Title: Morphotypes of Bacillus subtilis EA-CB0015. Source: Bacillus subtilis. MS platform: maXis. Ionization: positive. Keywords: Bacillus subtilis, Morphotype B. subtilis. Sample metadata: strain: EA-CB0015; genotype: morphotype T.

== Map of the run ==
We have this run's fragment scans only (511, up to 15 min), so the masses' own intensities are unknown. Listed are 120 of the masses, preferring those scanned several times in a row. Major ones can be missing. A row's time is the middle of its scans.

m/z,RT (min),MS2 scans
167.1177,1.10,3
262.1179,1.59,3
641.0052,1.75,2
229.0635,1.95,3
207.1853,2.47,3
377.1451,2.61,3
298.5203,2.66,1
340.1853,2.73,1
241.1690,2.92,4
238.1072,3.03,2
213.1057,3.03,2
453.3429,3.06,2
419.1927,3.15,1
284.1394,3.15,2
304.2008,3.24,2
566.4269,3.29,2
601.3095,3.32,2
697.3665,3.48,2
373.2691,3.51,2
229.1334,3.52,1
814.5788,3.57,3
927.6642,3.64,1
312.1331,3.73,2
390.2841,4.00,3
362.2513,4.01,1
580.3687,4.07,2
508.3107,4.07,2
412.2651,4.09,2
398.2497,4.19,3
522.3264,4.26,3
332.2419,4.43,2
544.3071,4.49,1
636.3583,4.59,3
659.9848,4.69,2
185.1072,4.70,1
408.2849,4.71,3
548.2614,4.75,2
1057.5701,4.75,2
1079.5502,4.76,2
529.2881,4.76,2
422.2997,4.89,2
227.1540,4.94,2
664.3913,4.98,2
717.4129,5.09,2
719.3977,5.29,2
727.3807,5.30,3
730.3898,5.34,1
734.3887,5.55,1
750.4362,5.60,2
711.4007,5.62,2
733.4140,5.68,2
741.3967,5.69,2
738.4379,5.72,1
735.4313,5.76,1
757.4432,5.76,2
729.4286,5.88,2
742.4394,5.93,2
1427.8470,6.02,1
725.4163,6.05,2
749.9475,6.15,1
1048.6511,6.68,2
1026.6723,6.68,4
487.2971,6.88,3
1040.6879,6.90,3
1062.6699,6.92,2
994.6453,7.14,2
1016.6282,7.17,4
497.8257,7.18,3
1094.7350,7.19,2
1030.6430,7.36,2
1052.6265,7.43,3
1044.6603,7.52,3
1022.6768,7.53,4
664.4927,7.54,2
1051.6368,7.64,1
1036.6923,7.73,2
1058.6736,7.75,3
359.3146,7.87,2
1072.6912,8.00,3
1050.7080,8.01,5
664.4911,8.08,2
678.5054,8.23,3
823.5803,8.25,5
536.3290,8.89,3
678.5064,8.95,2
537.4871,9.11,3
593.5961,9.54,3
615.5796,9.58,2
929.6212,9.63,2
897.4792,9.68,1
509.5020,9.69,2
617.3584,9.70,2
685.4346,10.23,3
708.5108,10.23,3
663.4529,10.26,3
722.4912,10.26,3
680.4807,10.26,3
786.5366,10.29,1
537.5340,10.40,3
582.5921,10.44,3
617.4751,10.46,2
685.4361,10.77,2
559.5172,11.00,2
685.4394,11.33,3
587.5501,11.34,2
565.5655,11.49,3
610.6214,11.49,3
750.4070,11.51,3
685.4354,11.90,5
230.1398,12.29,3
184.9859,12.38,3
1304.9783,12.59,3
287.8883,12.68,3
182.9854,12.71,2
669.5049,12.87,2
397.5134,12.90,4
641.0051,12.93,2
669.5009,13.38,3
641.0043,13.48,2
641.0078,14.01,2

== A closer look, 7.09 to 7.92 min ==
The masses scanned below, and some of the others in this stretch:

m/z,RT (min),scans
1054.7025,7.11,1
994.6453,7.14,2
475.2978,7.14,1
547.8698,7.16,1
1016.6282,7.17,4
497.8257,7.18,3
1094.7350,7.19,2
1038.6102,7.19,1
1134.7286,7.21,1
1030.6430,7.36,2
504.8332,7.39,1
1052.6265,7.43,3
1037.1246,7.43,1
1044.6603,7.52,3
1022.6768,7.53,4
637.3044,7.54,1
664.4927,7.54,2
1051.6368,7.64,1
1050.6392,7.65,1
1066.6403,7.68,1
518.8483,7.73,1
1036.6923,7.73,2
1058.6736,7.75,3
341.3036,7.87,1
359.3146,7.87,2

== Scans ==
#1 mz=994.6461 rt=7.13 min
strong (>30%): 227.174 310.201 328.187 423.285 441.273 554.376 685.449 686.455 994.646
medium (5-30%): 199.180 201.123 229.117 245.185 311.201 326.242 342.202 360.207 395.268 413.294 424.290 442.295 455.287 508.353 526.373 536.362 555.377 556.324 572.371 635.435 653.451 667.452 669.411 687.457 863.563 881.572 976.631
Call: [M+H]+ of C50H87N7O13; a weak lead is Lipopeptide NO, CC(C)CCCCCCC1CC(=O)NC(CCC(=O)O)C(=O)NC(CC(C)C)C(=O)NC(CC(C)C)C(=O)NC(C(C)C)C(=O)NC(CC(=O)O)C(=O)NC(CC(C)C)C(=O)NC(CC(C)C)C(=O)O1 or something close to it. Likely class: Peptidomimetics.
Peak assignments:
  994.646: precursor
  976.631: C50H86N7O12+ loss of H2O
  326.242: C12H32N5O5+
  245.185: C12H25N2O3+
  199.180: C11H23N2O+
Candidates for C50H87N7O13 [M+H]+, with the chance of each:
  Lipopeptide NO, CC(C)CCCCCCC1CC(=O)NC(CCC(=O)O)C(=O)NC(CC(C)C)C(=O)NC(CC(C)C)C(=O)NC(C(C)C)C(=O)NC(CC(=O)O)C(=O)NC(CC(C)C)C(=O)NC(CC(C)C)C(=O)O1 (0.07)
  CCCCCCCCCC1CC(=O)NC(CCC(=O)O)C(=O)NC(CC(C)C)C(=O)NC(CC(C)C)C(=O)NC(C(C)C)C(=O)NC(CC(=O)O)C(=O)NC(CC(C)C)C(=O)NC(CC(C)C)C(=O)O1 (0.03)
  other (0.90)

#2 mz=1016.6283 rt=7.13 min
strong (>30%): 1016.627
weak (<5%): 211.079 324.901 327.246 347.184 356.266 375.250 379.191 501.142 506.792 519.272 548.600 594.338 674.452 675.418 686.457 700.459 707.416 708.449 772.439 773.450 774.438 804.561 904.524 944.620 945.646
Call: Comes out with scan 1, and together they fit one molecule, C50H87N7O13, as [M+H]+ there and [M+Na]+ here. [M+Na]+ of C50H87N7O13; a weak lead is Lipopeptide NO, CC(C)CCCCCCC1CC(=O)NC(CCC(=O)O)C(=O)NC(CC(C)C)C(=O)NC(CC(C)C)C(=O)NC(C(C)C)C(=O)NC(CC(=O)O)C(=O)NC(CC(C)C)C(=O)NC(CC(C)C)C(=O)O1 or something close to it. Another ion of the same compound would help confirm this.
Peak assignments:
  1016.627: precursor
  327.246: C21H31N2O+

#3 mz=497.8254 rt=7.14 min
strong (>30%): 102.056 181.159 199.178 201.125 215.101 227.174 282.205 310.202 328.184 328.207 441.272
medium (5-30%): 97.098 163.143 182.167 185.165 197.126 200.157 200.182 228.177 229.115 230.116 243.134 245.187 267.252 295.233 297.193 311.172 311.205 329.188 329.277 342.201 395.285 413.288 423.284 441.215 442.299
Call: Small ions: 102.056 C4H8NO2+. No confident formula. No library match.

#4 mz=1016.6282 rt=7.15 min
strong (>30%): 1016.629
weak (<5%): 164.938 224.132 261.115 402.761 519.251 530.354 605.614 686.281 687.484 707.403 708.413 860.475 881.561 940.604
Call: Elutes with scan 1, and the two masses fit one molecule, C50H87N7O13, as [M+H]+ there and [M+Na]+ here. [M+Na]+ of C50H87N7O13; a weak lead is Lipopeptide NO, CC(C)CCCCCCC1CC(=O)NC(CCC(=O)O)C(=O)NC(CC(C)C)C(=O)NC(CC(C)C)C(=O)NC(C(C)C)C(=O)NC(CC(=O)O)C(=O)NC(CC(C)C)C(=O)NC(CC(C)C)C(=O)O1 or something close to it. Likely class: Peptidomimetics. Another ion of the same compound would help confirm this.
Peak assignments:
  1016.629: precursor
  860.475: C40H67N7NaO12+
  686.281: C33H45NNaO13+

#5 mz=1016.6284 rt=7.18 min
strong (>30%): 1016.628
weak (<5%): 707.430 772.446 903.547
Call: Elutes with scan 1, and together they fit one molecule, C50H87N7O13, as [M+H]+ there and [M+Na]+ here. [M+Na]+ of C50H87N7O13; a weak lead is Lipopeptide NO, CC(C)CCCCCCC1CC(=O)NC(CCC(=O)O)C(=O)NC(CC(C)C)C(=O)NC(CC(C)C)C(=O)NC(C(C)C)C(=O)NC(CC(=O)O)C(=O)NC(CC(C)C)C(=O)NC(CC(C)C)C(=O)O1 or something close to it. Likely class: Peptidomimetics. Another ion of the same compound would help confirm this.

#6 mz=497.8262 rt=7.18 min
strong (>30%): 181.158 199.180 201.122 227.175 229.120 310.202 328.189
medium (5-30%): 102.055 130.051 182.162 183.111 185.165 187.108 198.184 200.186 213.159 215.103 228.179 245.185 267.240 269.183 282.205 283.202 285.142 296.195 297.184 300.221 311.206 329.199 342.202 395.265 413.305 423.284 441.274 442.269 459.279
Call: Small ions: 102.055 C4H8NO2+. No confident formula. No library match.

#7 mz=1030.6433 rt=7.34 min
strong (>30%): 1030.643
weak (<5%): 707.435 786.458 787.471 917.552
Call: Likely formula C51H89N7O13 ([M+Na]+, ion C51H89N7NaO13+). A better scan would help confirm this.
Candidates for C51H89N7O13 [M+Na]+, with the chance of each:
  Surfactin A, CC(C)CCCCCCCC1CC(=O)NC(CCC(=O)O)C(=O)NC(CC(C)C)C(=O)NC(CC(C)C)C(=O)NC(C(C)C)C(=O)NC(CC(=O)O)C(=O)NC(CC(C)C)C(=O)NC(CC(C)C)C(=O)O1 (0.12)
  CCC(C)CCCCCCC1CC(=O)NC(CCC(=O)O)C(=O)NC(CC(C)C)C(=O)NC(CC(C)C)C(=O)NC(C(C)C)C(=O)NC(CC(=O)O)C(=O)NC(CC(C)C)C(=O)NC(CC(C)C)C(=O)O1 (0.03)
  other (0.85)

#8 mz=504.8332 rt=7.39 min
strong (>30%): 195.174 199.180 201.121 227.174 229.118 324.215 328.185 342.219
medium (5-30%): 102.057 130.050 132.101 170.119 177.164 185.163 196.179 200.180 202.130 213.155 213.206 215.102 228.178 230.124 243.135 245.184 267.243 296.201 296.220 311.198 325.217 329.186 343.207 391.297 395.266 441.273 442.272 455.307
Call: Small ions: 170.119 C9H16NO2+, 130.050 C5H8NO3+. No confident formula. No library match.

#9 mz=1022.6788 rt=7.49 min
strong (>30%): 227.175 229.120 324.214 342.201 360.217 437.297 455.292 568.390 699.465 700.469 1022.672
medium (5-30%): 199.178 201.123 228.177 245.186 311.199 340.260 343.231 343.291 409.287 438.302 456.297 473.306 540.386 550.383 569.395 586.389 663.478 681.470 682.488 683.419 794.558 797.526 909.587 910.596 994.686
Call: Ion formula probably C52H92N7O13+. A better scan would help confirm this.
Peak assignments:
  1022.672: precursor
  994.686: C51H92N7O12+ loss of CO
  343.231: C11H31N6O6+
  340.260: C18H34N3O3+
  245.186: C12H25N2O3+
  201.123: C9H17N2O3+
Candidates for C52H91N7O13 [M+H]+, with the chance of each:
  Surfactin B, CC(C)CCCCCCCCC1CC(=O)NC(CCC(=O)O)C(=O)NC(CC(C)C)C(=O)NC(CC(C)C)C(=O)NC(C(C)C)C(=O)NC(CC(=O)O)C(=O)NC(CC(C)C)C(=O)NC(CC(C)C)C(=O)O1 (0.10)
  [Leu4]Surfactin, CC(C)CCCCCCCC1CC(=O)NC(CCC(=O)O)C(=O)NC(CC(C)C)C(=O)NC(CC(C)C)C(=O)NC(CC(C)C)C(=O)NC(CC(=O)O)C(=O)NC(CC(C)C)C(=O)NC(CC(C)C)C(=O)O1 (0.07)
  Surfactin, CCCCCCCCCCCC1CC(=O)NC(CCC(=O)O)C(=O)NC(CC(C)C)C(=O)NC(CC(C)C)C(=O)NC(C(C)C)C(=O)NC(CC(=O)O)C(=O)NC(CC(C)C)C(=O)NC(CC(C)C)C(=O)O1 (0.04)
  other (0.79)

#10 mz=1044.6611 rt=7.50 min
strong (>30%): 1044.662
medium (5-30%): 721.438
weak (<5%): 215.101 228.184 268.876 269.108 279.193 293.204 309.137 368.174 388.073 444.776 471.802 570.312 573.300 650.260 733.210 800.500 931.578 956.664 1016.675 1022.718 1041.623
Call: [M+Na]+ of C52H91N7O13; a weak lead is Surfactin B, CC(C)CCCCCCCCC1CC(=O)NC(CCC(=O)O)C(=O)NC(CC(C)C)C(=O)NC(CC(C)C)C(=O)NC(C(C)C)C(=O)NC(CC(=O)O)C(=O)NC(CC(C)C)C(=O)NC(CC(C)C)C(=O)O1 or something close to it. A better scan would help confirm this.

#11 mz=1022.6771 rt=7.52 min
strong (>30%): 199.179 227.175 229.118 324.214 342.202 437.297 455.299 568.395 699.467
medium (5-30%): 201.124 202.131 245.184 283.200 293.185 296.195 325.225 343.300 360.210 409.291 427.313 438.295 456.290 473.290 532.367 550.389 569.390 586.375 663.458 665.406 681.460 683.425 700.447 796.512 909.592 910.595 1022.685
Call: Appears at about the same time as scan 10, and together they fit one molecule, C52H91N7O13, as [M+Na]+ there and [M+H]+ here. That would make the ion C52H92N7O13+.
Peak assignments:
  1022.685: precursor
  796.512: C40H70N5O11+
  343.300: C24H39O+
  229.118: C10H17N2O4+
  227.175: C12H23N2O2+
  202.131: C7H16N5O2+
  201.124: C9H17N2O3+
Candidates for C52H91N7O13 [M+H]+, with the chance of each:
  Surfactin B, CC(C)CCCCCCCCC1CC(=O)NC(CCC(=O)O)C(=O)NC(CC(C)C)C(=O)NC(CC(C)C)C(=O)NC(C(C)C)C(=O)NC(CC(=O)O)C(=O)NC(CC(C)C)C(=O)NC(CC(C)C)C(=O)O1 (0.14)
  [Leu4]Surfactin, CC(C)CCCCCCCC1CC(=O)NC(CCC(=O)O)C(=O)NC(CC(C)C)C(=O)NC(CC(C)C)C(=O)NC(CC(C)C)C(=O)NC(CC(=O)O)C(=O)NC(CC(C)C)C(=O)NC(CC(C)C)C(=O)O1 (0.10)
  Surfactin, CCCCCCCCCCCC1CC(=O)NC(CCC(=O)O)C(=O)NC(CC(C)C)C(=O)NC(CC(C)C)C(=O)NC(C(C)C)C(=O)NC(CC(=O)O)C(=O)NC(CC(C)C)C(=O)NC(CC(C)C)C(=O)O1 (0.05)
  other (0.71)

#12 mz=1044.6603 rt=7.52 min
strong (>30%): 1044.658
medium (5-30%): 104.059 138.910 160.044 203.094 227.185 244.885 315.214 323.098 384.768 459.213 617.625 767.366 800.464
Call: Likely Surfactin B, CC(C)CCCCCCCCC1CC(=O)NC(CCC(=O)O)C(=O)NC(CC(C)C)C(=O)NC(CC(C)C)C(=O)NC(C(C)C)C(=O)NC(CC(=O)O)C(=O)NC(CC(C)C)C(=O)NC(CC(C)C)C(=O)O1 or a close isomer (C52H91N7O13, [M+Na]+). A better scan would help confirm this.
Peak assignments:
  1044.658: precursor
  227.185: C9H24N4NaO+
Candidates for C52H91N7O13 [M+Na]+, with the chance of each:
  Surfactin B, CC(C)CCCCCCCCC1CC(=O)NC(CCC(=O)O)C(=O)NC(CC(C)C)C(=O)NC(CC(C)C)C(=O)NC(C(C)C)C(=O)NC(CC(=O)O)C(=O)NC(CC(C)C)C(=O)NC(CC(C)C)C(=O)O1 (0.20)
  Surfactin, CCCCCCCCCCCC1CC(=O)NC(CCC(=O)O)C(=O)NC(CC(C)C)C(=O)NC(CC(C)C)C(=O)NC(C(C)C)C(=O)NC(CC(=O)O)C(=O)NC(CC(C)C)C(=O)NC(CC(C)C)C(=O)O1 (0.03)
  other (0.77)

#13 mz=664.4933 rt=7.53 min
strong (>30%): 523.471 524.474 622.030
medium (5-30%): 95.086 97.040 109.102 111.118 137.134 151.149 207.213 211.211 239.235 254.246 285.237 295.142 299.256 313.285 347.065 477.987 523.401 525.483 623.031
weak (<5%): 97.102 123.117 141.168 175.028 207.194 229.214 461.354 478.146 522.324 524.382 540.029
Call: PE 30:0, C35H70NO8P, [M+H]+; phosphatidylethanolamine by its class-specific fragments.
Peak assignments:
  523.471: C33H63O4+
  522.324: C25H49NO8P+
  299.256: C18H35O3+
  207.213: C15H27+
  151.149: C11H19+
  137.134: C10H17+
  123.117: C9H15+
  111.118: C8H15+
  109.102: C8H13+
  97.102: C7H13+
  95.086: C7H11+

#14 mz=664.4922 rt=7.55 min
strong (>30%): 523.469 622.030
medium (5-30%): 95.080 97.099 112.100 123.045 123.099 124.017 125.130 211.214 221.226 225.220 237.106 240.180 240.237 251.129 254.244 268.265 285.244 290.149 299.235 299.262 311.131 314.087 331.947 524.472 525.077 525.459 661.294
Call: phosphatidylethanolamine; PE 30:0; C35H70NO8P; [M+H]+.
Peak assignments:
  285.244: C17H33O3+
  268.265: C17H34NO+
  251.129: C14H19O4+
  225.220: C15H29O+
  221.226: C16H29+
  123.045: C7H7O2+

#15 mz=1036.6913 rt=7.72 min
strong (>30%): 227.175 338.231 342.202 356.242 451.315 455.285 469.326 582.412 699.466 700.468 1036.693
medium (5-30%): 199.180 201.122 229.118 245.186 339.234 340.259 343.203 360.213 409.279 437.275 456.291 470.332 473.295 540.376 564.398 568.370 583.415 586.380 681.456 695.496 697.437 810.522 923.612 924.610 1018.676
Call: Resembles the [M+H]+ spectrum of Surfactin B (CC(C)CCCCCCCCC1CC(=O)NC(CCC(=O)O)C(=O)NC(CC(C)C)C(=O)NC(CC(C)C)C(=O)NC(C(C)C)C(=O)NC(CC(=O)O)C(=O)NC(CC(C)C)C(=O)NC(CC(C)C)C(=O)O1, m/z 1022.6748); the precursor differs by +CH2. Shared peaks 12, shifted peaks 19. Likely C53H93N7O13, observed as [M+H]+. The formula is firmer than the structure.
Peak assignments:
  1036.693: precursor
  1018.676: C53H92N7O12+ loss of H2O
  245.186: C12H25N2O3+
  229.118: C10H17N2O4+

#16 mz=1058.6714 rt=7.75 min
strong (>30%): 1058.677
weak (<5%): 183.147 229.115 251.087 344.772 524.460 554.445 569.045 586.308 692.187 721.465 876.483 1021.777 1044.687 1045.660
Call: Comes out with scan 15, and together they fit one molecule, C53H93N7O13, as [M+H]+ there and [M+Na]+ here. [M+Na]+ of C53H93N7O13; a weak lead is Surfactin C, CC(C)CCCCCCCCCC1CC(O)=NC(CCC(=O)O)C(O)=NC(CC(C)C)C(O)=NC(CC(C)C)C(O)=NC(C(C)C)C(O)=NC(CC(=O)O)C(O)=NC(CC(C)C)C(O)=NC(CC(C)C)C(=O)O1 or something close to it.
Peak assignments:
  1058.677: precursor
  183.147: C8H20N2NaO+
Candidates for C53H93N7O13 [M+Na]+, with the chance of each:
  Surfactin C, CC(C)CCCCCCCCCC1CC(O)=NC(CCC(=O)O)C(O)=NC(CC(C)C)C(O)=NC(CC(C)C)C(O)=NC(C(C)C)C(O)=NC(CC(=O)O)C(O)=NC(CC(C)C)C(O)=NC(CC(C)C)C(=O)O1 (0.39)
  other (0.61)

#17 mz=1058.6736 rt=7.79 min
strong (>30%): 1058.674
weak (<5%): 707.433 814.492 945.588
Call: Comes out with scan 15, and together they fit one molecule, C53H93N7O13, as [M+H]+ there and [M+Na]+ here. That would make the ion C53H93N7NaO13+.
Candidates for C53H93N7O13 [M+Na]+, with the chance of each:
  Surfactin C, CC(C)CCCCCCCCCC1CC(O)=NC(CCC(=O)O)C(O)=NC(CC(C)C)C(O)=NC(CC(C)C)C(O)=NC(C(C)C)C(O)=NC(CC(=O)O)C(O)=NC(CC(C)C)C(O)=NC(CC(C)C)C(=O)O1 (0.17)
  other (0.83)

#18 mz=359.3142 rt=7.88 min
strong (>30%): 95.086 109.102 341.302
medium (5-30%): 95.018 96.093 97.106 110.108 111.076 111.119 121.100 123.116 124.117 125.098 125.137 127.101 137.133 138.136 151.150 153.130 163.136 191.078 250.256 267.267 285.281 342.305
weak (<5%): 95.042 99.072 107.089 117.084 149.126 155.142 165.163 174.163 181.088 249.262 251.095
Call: Probably MG 18:0, C21H42O4, as [M+H]+.
Peak assignments:
  285.281: C18H37O2+ loss of C3H6O2
  267.267: C18H35O+ loss of C3H8O3
  165.163: C12H21+
  155.142: C10H19O+
  151.150: C11H19+
  137.133: C10H17+
  125.098: C8H13O+
  109.102: C8H13+
  95.086: C7H11+

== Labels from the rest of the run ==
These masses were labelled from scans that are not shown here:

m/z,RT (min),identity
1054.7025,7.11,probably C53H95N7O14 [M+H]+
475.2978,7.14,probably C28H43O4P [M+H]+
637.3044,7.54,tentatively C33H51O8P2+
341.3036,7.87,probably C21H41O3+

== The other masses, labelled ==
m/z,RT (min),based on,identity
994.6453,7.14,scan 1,"tentatively Lipopeptide NO or an isomer, C50H87N7O13 [M+H]+"
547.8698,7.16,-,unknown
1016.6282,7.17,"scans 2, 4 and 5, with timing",probably [M+Na]+ of the molecule that gives 994.6453 (tentatively Lipopeptide NO or an isomer)
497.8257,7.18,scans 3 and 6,unknown
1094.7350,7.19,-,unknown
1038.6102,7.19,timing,probably [M+2Na-H]+ of the molecule that gives 994.6453 (tentatively Lipopeptide NO or an isomer)
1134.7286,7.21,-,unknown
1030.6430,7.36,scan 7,probably C51H89N7O13 [M+Na]+
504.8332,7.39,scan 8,unknown
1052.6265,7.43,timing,probably [M+2Na-H]+ of the molecule that gives 1030.6430 (C51H89N7O13)
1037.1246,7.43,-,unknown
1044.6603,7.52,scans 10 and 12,"likely Surfactin B or an isomer, C52H91N7O13 [M+Na]+"
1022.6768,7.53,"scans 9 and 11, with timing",probably [M+H]+ of the molecule that gives 1044.6603 (likely Surfactin B or an isomer)
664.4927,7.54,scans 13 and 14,"PE 30:0, C35H70NO8P [M+H]+"
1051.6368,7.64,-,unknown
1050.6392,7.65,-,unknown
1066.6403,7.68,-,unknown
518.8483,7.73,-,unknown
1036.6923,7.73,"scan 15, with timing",probably [M+H]+ of the molecule that gives 1058.6736 (tentatively Surfactin C or an isomer)
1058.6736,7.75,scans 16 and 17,"tentatively Surfactin C or an isomer, C53H93N7O13 [M+Na]+"
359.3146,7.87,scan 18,"likely MG 18:0, C21H42O4 [M+H]+"

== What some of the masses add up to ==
- At 7.14 min, 3 masses probably come from one molecule, tentatively Lipopeptide NO or an isomer (C50H87N7O13): 994.6453 [M+H]+, 1016.6282 [M+Na]+ and 1038.6102 [M+2Na-H]+.
- At 7.36 min, 2 masses probably come from one molecule, C51H89N7O13: 1030.6430 [M+Na]+ and 1052.6265 [M+2Na-H]+.
- At 7.52 min, 2 masses probably come from one molecule, likely Surfactin B or an isomer (C52H91N7O13): 1044.6603 [M+Na]+ and 1022.6768 [M+H]+.
- At 7.75 min, 2 masses probably come from one molecule, tentatively Surfactin C or an isomer (C53H93N7O13): 1058.6736 [M+Na]+ and 1036.6923 [M+H]+.